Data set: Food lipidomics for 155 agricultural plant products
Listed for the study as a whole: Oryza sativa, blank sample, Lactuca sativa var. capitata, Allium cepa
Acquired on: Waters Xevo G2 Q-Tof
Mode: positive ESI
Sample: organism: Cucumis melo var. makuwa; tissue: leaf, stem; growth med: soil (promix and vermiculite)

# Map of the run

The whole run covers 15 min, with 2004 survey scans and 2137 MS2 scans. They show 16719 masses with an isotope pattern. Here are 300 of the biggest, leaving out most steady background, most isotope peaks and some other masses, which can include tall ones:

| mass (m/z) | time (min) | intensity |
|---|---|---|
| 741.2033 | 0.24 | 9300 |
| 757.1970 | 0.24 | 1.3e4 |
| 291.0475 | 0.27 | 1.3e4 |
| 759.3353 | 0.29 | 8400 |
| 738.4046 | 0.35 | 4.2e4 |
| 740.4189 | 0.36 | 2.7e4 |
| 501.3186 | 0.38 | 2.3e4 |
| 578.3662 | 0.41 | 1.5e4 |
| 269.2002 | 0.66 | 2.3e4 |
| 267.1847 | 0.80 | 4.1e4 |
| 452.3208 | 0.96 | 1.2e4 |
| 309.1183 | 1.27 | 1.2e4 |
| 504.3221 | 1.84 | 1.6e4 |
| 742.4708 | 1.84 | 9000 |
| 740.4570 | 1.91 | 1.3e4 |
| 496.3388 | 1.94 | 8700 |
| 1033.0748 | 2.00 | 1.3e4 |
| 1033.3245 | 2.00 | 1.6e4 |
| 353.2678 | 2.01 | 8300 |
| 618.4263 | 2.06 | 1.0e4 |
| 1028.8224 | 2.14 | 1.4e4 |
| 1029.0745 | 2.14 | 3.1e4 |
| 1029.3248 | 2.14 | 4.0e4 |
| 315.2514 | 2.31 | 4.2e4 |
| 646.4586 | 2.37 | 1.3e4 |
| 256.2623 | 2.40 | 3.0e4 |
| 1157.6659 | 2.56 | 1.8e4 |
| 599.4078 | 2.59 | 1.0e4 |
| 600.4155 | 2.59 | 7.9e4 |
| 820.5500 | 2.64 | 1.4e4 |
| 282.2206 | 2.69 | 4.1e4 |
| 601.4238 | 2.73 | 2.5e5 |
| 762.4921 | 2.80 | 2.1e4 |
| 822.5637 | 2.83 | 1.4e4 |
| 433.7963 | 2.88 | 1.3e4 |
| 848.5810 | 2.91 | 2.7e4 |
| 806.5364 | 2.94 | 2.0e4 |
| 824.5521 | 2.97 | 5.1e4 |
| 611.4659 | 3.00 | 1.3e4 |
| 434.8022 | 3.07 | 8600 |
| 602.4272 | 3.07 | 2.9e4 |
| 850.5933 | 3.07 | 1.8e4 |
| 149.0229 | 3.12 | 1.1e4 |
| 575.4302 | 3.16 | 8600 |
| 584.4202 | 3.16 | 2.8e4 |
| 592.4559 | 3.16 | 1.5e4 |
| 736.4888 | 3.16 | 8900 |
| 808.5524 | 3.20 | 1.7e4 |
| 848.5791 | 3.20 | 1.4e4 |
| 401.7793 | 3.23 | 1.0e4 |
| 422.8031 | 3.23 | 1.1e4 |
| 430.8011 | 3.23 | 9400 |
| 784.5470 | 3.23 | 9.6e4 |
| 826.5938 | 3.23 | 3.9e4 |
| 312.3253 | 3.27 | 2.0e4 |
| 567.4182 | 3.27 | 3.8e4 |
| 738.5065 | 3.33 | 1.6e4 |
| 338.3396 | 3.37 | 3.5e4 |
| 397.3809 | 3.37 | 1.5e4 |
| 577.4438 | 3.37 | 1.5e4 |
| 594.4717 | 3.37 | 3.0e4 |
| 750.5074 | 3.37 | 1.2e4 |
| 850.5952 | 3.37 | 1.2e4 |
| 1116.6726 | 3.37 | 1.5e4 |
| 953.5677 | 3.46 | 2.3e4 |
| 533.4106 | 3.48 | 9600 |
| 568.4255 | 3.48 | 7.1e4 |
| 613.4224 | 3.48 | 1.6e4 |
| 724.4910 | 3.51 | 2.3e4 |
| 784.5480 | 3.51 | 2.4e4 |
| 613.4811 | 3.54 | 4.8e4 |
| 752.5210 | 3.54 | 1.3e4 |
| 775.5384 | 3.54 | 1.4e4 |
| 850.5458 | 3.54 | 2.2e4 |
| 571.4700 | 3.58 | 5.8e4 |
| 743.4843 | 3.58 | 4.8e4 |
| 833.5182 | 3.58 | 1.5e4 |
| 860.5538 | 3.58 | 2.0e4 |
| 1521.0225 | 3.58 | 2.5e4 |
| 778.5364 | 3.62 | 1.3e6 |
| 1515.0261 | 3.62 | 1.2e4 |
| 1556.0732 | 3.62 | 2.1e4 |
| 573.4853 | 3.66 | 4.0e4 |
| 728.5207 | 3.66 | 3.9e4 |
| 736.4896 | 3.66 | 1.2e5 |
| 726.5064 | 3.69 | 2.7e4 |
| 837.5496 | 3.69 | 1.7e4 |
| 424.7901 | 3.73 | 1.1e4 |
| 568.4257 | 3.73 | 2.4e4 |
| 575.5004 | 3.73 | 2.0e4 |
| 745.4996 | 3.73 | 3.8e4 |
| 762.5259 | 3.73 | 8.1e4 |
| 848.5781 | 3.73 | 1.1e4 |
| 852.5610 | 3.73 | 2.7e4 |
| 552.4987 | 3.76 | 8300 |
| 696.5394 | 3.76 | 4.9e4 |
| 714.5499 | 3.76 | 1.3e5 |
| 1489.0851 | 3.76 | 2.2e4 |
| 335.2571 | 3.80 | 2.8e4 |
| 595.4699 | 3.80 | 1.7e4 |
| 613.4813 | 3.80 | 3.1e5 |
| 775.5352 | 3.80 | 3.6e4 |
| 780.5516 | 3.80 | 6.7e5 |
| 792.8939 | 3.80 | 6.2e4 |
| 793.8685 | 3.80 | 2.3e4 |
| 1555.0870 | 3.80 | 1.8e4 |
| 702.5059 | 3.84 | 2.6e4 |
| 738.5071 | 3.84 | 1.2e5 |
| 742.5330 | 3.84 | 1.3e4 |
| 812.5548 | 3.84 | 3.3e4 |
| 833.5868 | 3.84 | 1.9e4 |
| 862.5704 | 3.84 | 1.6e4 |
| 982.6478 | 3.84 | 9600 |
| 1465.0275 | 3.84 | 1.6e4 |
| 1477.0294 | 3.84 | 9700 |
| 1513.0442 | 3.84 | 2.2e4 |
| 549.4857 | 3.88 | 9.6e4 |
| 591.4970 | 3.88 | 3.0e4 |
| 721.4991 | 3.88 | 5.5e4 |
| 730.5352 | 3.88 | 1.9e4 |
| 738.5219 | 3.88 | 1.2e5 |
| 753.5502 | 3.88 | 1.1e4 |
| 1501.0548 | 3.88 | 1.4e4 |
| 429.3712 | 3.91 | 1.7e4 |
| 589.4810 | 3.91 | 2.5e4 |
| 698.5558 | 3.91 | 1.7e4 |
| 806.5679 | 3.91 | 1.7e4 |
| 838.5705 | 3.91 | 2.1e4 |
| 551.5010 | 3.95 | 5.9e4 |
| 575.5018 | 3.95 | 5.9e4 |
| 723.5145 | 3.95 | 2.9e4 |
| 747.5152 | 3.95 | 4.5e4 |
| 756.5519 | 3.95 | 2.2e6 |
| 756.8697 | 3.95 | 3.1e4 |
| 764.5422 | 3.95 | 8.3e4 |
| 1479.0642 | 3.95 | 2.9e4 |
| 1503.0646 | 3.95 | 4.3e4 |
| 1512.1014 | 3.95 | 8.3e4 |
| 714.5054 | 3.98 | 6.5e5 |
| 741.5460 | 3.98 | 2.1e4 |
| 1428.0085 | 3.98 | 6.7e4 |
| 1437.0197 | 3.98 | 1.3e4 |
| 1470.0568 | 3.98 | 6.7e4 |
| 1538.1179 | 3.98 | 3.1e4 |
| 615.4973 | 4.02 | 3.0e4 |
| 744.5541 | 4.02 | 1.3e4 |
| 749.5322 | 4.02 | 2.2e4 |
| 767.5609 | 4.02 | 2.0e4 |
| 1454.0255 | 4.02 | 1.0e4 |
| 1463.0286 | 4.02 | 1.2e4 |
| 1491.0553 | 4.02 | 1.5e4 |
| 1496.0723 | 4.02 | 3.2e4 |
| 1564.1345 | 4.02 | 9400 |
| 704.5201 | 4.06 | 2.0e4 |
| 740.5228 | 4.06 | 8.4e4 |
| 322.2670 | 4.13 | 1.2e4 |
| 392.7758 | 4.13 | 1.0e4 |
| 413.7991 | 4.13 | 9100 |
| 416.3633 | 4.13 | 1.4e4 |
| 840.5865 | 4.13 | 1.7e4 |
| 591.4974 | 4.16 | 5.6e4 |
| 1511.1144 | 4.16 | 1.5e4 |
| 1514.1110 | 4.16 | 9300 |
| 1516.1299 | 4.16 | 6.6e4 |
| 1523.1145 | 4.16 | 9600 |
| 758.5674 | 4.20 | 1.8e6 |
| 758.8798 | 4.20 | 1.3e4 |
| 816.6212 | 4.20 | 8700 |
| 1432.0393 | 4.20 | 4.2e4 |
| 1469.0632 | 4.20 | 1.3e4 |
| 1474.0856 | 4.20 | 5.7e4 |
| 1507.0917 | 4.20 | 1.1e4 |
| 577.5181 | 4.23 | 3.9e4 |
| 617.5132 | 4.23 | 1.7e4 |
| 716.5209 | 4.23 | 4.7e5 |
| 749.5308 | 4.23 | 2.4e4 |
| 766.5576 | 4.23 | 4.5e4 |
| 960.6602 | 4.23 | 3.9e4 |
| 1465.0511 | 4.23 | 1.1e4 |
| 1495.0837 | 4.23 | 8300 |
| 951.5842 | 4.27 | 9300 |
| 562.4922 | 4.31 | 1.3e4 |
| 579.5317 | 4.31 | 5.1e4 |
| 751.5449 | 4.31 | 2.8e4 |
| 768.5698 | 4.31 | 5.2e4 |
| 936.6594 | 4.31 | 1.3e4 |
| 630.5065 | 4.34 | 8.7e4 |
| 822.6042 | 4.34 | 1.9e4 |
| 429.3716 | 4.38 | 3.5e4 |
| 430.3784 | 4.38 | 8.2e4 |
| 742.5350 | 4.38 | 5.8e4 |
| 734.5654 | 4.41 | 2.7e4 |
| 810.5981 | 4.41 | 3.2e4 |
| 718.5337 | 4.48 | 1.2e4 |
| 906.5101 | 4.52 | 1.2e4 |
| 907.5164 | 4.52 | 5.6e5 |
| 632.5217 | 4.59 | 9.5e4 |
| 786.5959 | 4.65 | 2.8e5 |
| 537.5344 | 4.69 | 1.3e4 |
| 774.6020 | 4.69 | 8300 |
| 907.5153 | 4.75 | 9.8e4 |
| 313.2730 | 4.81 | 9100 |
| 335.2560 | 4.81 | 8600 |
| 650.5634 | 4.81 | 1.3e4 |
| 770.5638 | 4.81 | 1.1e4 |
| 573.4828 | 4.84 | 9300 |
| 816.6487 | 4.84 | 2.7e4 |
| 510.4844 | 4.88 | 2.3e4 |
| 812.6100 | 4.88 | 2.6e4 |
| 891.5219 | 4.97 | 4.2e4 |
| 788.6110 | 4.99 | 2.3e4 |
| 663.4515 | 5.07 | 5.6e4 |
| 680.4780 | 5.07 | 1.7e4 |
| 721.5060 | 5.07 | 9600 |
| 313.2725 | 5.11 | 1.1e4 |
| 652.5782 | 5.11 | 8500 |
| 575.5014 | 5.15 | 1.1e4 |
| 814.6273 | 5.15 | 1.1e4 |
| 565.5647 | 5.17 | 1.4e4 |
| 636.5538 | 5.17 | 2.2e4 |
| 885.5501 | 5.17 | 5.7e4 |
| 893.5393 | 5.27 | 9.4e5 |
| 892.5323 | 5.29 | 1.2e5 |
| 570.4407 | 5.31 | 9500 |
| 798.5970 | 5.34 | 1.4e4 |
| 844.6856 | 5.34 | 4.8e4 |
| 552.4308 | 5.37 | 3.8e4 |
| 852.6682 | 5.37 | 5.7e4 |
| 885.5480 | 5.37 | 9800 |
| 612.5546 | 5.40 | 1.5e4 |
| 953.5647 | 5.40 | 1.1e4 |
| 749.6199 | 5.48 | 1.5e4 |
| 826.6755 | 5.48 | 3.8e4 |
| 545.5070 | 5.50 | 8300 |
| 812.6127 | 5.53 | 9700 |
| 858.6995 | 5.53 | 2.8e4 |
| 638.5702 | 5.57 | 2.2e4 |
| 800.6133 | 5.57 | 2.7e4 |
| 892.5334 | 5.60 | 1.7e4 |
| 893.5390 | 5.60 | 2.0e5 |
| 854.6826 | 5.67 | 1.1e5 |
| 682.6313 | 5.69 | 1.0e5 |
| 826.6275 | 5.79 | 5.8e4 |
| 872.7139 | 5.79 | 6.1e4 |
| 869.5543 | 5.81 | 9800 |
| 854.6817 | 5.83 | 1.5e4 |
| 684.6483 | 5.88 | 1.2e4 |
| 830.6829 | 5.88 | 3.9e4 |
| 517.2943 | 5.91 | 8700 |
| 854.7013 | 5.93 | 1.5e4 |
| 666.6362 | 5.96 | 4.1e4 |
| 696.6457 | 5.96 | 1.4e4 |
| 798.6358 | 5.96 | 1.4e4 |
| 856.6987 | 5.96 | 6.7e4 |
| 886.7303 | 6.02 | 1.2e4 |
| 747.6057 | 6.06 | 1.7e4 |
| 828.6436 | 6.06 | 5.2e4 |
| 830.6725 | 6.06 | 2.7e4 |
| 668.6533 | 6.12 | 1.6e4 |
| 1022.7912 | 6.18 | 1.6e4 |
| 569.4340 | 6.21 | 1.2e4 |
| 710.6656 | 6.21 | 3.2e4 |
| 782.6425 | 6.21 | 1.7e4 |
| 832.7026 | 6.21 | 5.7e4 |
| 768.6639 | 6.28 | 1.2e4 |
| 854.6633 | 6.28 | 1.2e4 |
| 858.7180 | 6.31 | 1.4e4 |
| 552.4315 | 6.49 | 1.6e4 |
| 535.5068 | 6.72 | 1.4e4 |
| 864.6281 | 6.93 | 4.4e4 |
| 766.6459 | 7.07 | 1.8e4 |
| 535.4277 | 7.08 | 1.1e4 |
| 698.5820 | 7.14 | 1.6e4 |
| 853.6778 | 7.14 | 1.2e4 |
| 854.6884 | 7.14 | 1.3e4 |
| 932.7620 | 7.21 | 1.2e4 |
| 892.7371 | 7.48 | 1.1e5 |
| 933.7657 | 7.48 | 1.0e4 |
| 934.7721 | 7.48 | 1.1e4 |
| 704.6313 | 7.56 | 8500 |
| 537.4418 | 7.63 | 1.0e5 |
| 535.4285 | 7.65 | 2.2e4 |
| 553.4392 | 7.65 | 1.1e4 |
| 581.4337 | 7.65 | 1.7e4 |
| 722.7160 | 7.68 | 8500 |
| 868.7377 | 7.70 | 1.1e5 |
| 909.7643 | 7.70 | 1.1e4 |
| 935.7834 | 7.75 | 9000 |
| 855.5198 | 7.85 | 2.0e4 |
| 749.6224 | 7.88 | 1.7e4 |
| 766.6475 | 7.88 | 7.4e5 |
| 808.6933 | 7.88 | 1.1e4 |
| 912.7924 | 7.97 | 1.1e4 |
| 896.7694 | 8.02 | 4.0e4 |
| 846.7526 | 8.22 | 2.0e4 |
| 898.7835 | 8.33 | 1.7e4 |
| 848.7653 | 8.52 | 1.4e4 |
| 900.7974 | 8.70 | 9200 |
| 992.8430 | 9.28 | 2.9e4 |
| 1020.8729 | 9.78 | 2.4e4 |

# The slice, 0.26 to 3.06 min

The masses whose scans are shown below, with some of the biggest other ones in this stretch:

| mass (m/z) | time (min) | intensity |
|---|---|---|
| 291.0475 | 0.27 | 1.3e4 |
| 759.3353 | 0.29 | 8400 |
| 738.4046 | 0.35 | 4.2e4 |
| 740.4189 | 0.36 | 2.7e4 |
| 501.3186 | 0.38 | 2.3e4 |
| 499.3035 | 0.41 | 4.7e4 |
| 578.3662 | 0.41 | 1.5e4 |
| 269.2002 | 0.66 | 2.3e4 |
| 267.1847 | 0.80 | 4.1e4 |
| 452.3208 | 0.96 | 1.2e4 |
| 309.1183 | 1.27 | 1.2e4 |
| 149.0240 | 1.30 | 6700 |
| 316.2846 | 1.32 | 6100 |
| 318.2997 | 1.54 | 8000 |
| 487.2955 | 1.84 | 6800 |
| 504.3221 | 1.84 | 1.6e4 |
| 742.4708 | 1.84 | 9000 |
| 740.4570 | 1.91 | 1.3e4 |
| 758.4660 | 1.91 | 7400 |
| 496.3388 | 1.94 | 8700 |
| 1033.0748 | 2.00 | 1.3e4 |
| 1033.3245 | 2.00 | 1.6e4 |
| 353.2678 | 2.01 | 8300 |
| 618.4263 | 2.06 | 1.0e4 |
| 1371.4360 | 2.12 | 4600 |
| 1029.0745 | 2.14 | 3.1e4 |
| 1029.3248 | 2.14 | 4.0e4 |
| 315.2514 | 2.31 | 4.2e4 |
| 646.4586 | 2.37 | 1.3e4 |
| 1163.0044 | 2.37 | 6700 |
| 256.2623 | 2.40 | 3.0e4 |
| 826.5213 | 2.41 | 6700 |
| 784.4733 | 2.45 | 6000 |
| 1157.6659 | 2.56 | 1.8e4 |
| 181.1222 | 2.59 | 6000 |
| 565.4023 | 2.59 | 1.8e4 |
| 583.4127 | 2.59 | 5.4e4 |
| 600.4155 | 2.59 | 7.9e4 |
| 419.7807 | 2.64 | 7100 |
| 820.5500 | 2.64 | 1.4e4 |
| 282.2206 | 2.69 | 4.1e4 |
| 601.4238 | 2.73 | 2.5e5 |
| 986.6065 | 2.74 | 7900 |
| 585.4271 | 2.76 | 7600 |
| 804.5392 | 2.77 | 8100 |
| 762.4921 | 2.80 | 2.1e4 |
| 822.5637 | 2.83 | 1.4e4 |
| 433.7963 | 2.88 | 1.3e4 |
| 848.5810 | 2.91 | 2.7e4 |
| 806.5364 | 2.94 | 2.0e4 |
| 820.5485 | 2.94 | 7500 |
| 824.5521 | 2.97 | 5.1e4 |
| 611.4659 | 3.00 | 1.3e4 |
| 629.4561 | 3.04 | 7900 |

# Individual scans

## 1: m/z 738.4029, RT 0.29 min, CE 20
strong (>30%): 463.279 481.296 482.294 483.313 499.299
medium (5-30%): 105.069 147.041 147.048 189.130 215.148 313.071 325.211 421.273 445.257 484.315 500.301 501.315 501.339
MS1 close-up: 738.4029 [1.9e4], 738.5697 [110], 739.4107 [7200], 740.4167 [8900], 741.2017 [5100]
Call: The ion is C38H60NO13+.
Assigned peaks: 105.069: C8H9+; 313.071: C17H13O6+; 421.273: C28H37O3+; 445.257: C26H37O6+; 501.339: C27H49O8+

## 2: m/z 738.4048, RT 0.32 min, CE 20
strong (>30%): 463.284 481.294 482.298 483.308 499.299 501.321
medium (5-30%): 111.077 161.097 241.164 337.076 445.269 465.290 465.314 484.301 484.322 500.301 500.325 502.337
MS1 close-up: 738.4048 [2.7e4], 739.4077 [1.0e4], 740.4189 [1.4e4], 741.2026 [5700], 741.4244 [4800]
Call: The ion is C38H60NO13+. Class: Steroids and steroid derivatives.
Assigned peaks: 161.097: C11H13O+; 337.076: C12H17O11+; 481.294: C30H41O5+; 483.308: C30H43O5+; 484.301: C29H42NO5+; 484.322: C26H46NO7+; 500.325: C26H46NO8+; 501.321: C30H45O6+; 502.337: C26H48NO8+

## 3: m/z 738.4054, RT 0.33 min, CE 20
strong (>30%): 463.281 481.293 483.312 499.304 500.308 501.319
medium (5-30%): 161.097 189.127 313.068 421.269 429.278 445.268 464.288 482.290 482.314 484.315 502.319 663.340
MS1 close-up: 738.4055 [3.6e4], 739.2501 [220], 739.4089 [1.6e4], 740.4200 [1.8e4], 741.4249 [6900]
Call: The ion is C38H60NO13+. Class: Steroids and steroid derivatives.
Assigned peaks: 161.097: C11H13O+; 189.127: C13H17O+; 464.288: C22H42NO9+; 481.293: C30H41O5+; 482.290: C29H40NO5+; 482.314: C26H44NO7+; 499.304: C30H43O6+; 500.308: C22H46NO11+; 501.319: C30H45O6+; 663.340: C35H51O12+ (C3H9NO lost)

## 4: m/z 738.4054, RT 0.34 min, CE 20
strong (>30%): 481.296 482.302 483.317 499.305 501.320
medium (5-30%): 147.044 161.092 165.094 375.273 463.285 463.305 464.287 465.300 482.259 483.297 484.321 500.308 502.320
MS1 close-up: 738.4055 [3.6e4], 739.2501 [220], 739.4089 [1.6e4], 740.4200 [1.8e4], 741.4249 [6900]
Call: The ion is C38H60NO13+. Class: Steroids and steroid derivatives.
Assigned peaks: 147.044: C9H7O2+; 375.273: C20H39O6+; 463.305: C27H43O6+; 465.300: C30H41O4+; 482.259: C21H40NO11+; 483.297: C26H43O8+; 483.317: C23H47O10+; 499.305: C30H43O6+; 501.320: C30H45O6+

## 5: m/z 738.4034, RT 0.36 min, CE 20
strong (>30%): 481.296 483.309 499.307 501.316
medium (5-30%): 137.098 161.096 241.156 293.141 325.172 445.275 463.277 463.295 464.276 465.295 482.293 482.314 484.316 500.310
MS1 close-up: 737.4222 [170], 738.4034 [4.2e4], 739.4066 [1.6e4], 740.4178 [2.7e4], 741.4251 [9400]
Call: The ion is C38H60NO13+.
Assigned peaks: 161.096: C11H13O+; 465.295: C30H41O4+; 482.314: C26H44NO7+; 483.309: C30H43O5+; 484.316: C22H46NO10+

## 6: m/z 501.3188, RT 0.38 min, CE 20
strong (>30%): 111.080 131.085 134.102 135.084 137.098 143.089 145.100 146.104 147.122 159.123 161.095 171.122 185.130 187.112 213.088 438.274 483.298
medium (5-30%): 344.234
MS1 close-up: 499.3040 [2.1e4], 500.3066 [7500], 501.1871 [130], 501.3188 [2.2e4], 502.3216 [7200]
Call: Elutes with scan 1, which has this ion among its fragments, so it may be a piece broken off in the ion source. From this scan alone: Ion formula probably C30H45O6+. Some main peaks are unassigned, so the spectrum may be mixed.

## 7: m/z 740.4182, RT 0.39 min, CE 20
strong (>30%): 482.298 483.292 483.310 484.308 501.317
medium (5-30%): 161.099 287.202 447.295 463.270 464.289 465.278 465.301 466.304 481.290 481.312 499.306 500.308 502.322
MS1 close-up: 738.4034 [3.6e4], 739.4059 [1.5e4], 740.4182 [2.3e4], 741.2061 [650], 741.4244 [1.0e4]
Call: Ion formula probably C38H60NO13+. The selected precursor is its M+2 isotope peak.

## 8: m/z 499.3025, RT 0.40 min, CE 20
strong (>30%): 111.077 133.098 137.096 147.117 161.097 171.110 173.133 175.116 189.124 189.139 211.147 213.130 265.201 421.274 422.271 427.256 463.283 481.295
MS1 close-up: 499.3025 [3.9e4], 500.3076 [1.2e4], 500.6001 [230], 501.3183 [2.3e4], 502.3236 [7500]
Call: Ion formula probably C30H43O6+. A better scan would help confirm this. Some main peaks are unassigned, so the spectrum may be mixed.

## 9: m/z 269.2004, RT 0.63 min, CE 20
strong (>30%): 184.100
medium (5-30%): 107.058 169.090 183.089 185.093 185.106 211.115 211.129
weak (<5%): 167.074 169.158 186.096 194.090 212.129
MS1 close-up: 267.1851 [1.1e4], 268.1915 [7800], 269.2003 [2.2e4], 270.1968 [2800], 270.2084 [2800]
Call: [M+H]+ of C18H24N2; best candidate, uncertain: 6PPD, CC(C)CC(C)Nc1ccc(Nc2ccccc2)cc1. Class: Organonitrogen compounds.
Ranked candidates for C18H24N2 [M+H]+: 0.51 6PPD, CC(C)CC(C)Nc1ccc(Nc2ccccc2)cc1; 0.05 4-N-(3-methylpentan-2-yl)-1-N-phenylbenzene-1,4-diamine, CCC(C)C(C)Nc1ccc(Nc2ccccc2)cc1; 0.44 something else

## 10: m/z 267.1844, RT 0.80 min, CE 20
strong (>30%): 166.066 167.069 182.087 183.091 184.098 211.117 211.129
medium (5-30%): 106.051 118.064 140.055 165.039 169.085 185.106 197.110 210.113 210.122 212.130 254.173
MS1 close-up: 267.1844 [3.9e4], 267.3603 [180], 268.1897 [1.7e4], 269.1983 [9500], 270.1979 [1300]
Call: C18H23N2+; most likely C18H22N2 as [M+H]+. No structure assigned.
Assigned peaks: 118.064: C8H8N+; 166.066: C12H8N+; 183.091: C12H11N2+ (C6H12 lost); 185.106: C12H13N2+ (C6H10 lost)

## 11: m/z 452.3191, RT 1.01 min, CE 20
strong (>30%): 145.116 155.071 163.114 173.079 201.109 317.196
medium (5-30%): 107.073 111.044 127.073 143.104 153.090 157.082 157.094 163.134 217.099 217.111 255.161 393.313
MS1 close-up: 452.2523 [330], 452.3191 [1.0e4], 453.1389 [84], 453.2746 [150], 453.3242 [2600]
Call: Ion formula probably C22H46NO8+. Some main peaks are unassigned, so the spectrum may be mixed.

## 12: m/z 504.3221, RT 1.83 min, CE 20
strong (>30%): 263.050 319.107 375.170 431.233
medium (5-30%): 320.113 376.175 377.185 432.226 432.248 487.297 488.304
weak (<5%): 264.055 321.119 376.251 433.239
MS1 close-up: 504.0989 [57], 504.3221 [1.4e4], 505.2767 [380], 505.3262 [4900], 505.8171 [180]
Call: [M+NH4]+ of C29H43O4P; best candidate, uncertain: CC(C)(C)c1cc2c(c(C(C)(C)C)c1)OP(=O)(O)Oc1c(cc(C(C)(C)C)cc1C(C)(C)C)C2.
Assigned peaks: 319.107: C17H20O4P+; 375.170: C21H28O4P+; 377.185: C21H30O4P+; 431.233: C25H36O4P+ (C4H11N lost); 432.226: C24H35NO4P+ (C5H12 lost); 487.297: C29H44O4P+ (NH3 lost)
Ranked candidates for C29H43O4P [M+NH4]+: 0.60 CC(C)(C)c1cc2c(c(C(C)(C)C)c1)OP(=O)(O)Oc1c(cc(C(C)(C)C)cc1C(C)(C)C)C2; 0.40 something else

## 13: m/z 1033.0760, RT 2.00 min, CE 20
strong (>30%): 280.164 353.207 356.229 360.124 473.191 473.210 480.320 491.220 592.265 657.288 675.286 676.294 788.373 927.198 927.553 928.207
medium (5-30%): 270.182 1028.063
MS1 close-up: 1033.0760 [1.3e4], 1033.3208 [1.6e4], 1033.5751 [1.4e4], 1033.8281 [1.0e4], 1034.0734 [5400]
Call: Likely multiply charged ion. This ion alone may not settle the call. The spectrum may be mixed.

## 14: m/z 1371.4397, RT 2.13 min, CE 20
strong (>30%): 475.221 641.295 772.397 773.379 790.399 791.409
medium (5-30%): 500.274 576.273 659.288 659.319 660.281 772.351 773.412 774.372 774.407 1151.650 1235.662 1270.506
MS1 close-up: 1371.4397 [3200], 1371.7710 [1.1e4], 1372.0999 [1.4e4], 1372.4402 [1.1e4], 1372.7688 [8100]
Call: Likely multiply charged ion. This ion alone may not settle the call. The spectrum may be mixed.

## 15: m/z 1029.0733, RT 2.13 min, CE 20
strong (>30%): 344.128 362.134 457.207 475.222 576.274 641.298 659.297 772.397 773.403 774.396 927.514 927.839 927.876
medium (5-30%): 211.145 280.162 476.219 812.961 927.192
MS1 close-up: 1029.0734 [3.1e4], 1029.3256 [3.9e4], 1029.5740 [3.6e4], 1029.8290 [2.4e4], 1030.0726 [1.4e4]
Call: Likely multiply charged ion. This ion alone may not settle the call. The spectrum may be mixed.

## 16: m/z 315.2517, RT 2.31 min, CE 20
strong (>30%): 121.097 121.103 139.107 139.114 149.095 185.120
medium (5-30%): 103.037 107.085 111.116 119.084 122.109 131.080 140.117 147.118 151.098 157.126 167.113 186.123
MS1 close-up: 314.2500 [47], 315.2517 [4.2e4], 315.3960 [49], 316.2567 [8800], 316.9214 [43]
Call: The ion is C18H35O4+. Some main peaks are unassigned, so the spectrum may be mixed.

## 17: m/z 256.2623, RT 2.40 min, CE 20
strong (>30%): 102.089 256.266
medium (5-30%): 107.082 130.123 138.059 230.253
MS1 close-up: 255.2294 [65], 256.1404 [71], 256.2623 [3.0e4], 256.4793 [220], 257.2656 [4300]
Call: Ion formula probably C16H34NO+. A better scan would help confirm this.

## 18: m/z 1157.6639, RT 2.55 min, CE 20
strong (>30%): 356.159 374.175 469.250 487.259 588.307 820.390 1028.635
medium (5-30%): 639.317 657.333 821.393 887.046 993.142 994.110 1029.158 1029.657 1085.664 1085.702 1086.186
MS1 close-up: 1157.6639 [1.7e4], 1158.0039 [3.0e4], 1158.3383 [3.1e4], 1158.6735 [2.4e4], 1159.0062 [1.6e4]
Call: Likely multiply charged ion. This ion alone may not settle the call. The spectrum may be mixed.

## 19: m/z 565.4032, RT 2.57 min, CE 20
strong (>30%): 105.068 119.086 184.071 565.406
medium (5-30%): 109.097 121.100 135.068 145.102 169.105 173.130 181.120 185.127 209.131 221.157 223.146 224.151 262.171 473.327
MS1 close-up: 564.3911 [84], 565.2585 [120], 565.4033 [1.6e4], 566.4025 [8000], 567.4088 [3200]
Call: No confident formula. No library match.

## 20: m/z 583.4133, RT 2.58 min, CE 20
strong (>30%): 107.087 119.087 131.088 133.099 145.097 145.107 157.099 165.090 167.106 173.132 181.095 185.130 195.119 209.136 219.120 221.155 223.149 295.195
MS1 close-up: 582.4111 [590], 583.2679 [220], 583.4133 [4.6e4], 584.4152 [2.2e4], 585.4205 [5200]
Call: Ion formula probably C40H55O3+. Some main peaks are unassigned, so the spectrum may be mixed.

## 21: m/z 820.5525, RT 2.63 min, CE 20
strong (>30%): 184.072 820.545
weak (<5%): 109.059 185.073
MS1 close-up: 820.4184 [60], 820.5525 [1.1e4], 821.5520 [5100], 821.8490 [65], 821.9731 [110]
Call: Probably PC 38:7;O, C46H78NO9P, as [M+H]+.
Assigned peaks: 184.072: C5H15NO4P+; 820.545: C46H79NO9P+ (precursor)

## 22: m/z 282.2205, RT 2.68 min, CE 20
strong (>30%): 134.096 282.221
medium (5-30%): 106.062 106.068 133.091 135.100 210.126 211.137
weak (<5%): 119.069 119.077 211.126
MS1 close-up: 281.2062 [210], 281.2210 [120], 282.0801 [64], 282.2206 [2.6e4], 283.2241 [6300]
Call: Likely DBDPA, CC(C)(C)c1ccc(Nc2ccc(C(C)(C)C)cc2)cc1 (C20H27N, [M+H]+). A better scan would help confirm this.
Assigned peaks: 134.096: C9H12N+; 210.126: C15H16N+ (C5H12 lost); 282.221: C20H28N+ (precursor)
Ranked candidates for C20H27N [M+H]+: 0.76 DBDPA, CC(C)(C)c1ccc(Nc2ccc(C(C)(C)C)cc2)cc1; 0.24 something else

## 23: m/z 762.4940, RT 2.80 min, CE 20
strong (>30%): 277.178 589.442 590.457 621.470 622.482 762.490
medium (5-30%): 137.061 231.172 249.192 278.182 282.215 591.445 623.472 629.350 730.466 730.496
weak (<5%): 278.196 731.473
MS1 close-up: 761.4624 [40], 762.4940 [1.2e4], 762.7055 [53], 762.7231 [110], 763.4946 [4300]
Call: Tentatively the lipid PE 34:3;O3 (C39H72NO11P, [M+H]+).
Assigned peaks: 137.061: C8H9O2+; 231.172: C16H23O+; 277.178: C17H25O3+; 278.196: C13H28NO5+; 621.470: C37H65O7+; 730.466: C38H69NO10P+ (CH4O lost); 762.490: C39H73NO11P+ (precursor)

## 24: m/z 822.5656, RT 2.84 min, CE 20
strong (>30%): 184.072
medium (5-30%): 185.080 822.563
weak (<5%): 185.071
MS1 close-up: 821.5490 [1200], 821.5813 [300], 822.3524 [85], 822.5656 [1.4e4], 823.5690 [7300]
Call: C46H81NO9P+; most likely C46H80NO9P as [M+H]+. No structure assigned.
Assigned peaks: 184.072: C5H15NO4P+; 185.080: C9H13O4+; 822.563: C46H81NO9P+ (precursor)

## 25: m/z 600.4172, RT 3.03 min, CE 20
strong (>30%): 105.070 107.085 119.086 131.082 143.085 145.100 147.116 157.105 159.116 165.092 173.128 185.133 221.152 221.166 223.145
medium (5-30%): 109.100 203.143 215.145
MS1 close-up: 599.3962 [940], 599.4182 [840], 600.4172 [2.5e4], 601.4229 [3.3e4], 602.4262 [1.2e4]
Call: No confident formula. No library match.

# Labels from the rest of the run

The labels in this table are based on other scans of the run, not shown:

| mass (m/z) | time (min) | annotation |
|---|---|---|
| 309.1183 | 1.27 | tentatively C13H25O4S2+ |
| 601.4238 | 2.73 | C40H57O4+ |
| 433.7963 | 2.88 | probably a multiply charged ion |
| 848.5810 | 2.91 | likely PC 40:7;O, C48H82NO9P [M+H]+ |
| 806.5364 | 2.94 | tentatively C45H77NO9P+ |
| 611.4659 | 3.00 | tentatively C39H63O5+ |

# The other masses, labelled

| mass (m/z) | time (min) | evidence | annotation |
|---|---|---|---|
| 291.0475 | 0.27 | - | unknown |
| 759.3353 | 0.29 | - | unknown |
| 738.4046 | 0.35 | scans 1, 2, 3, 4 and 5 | C38H60NO13+ |
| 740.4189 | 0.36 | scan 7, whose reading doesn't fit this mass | unknown |
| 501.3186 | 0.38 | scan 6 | tentatively C30H45O6+ (the spectrum may be mixed) |
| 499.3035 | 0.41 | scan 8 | tentatively C30H43O6+ (the spectrum may be mixed) |
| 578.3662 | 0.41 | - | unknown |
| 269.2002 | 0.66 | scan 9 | tentatively 6PPD, C18H24N2 [M+H]+, usually a lab contaminant |
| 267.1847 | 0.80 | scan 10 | probably C18H22N2 [M+H]+ |
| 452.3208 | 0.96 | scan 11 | tentatively C22H46NO8+ (the spectrum may be mixed) |
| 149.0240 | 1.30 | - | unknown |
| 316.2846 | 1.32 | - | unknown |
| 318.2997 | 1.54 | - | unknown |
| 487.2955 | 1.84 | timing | probably [M+H]+ of the molecule that gives 504.3221 (C29H43O4P), usually a lab contaminant |
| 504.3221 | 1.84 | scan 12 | tentatively CC(C)(C)c1cc2c(c(C(C)(C)C)c1)OP(=O)(O)Oc1c(cc(C(C)(C)C)cc1C(C)(C)C)C2, C29H43O4P [M+NH4]+, usually a lab contaminant |
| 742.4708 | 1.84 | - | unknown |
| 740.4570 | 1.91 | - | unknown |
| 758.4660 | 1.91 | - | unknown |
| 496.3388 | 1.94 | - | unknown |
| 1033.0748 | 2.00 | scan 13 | probably a multiply charged ion |
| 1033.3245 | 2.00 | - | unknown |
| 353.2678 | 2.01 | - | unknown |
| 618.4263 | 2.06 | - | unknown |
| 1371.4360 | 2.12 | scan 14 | probably a multiply charged ion |
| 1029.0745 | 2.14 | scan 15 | probably a multiply charged ion |
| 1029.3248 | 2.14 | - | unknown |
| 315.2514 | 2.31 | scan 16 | probably C18H35O4+ (the spectrum may be mixed) |
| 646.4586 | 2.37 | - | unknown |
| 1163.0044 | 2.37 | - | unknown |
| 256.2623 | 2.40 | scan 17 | tentatively C16H34NO+ |
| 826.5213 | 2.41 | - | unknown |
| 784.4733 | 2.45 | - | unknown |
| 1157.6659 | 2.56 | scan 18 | probably a multiply charged ion |
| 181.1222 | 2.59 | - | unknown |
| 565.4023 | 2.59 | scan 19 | unknown |
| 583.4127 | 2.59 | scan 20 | tentatively C40H55O3+ (the spectrum may be mixed) |
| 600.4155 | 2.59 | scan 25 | unknown |
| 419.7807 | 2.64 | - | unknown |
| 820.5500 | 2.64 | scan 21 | likely PC 38:7;O, C46H78NO9P [M+H]+ |
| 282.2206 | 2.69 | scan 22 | likely DBDPA, C20H27N [M+H]+, usually a lab contaminant |
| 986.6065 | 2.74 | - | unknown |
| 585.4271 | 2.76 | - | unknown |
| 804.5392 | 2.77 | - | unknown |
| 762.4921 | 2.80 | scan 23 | tentatively PE 34:3;O3, C39H72NO11P [M+H]+ |
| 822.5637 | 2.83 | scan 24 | probably C46H80NO9P [M+H]+ |
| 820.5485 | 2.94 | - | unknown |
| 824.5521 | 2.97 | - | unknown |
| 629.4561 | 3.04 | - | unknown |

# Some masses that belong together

- At 1.84 min, 2 masses probably come from one molecule, tentatively CC(C)(C)c1cc2c(c(C(C)(C)C)c1)OP(=O)(O)Oc1c(cc(C(C)(C)C)cc1C(C)(C)C)C2 (C29H43O4P), usually a lab contaminant: 504.3221 [M+NH4]+ and 487.2955 [M+H]+.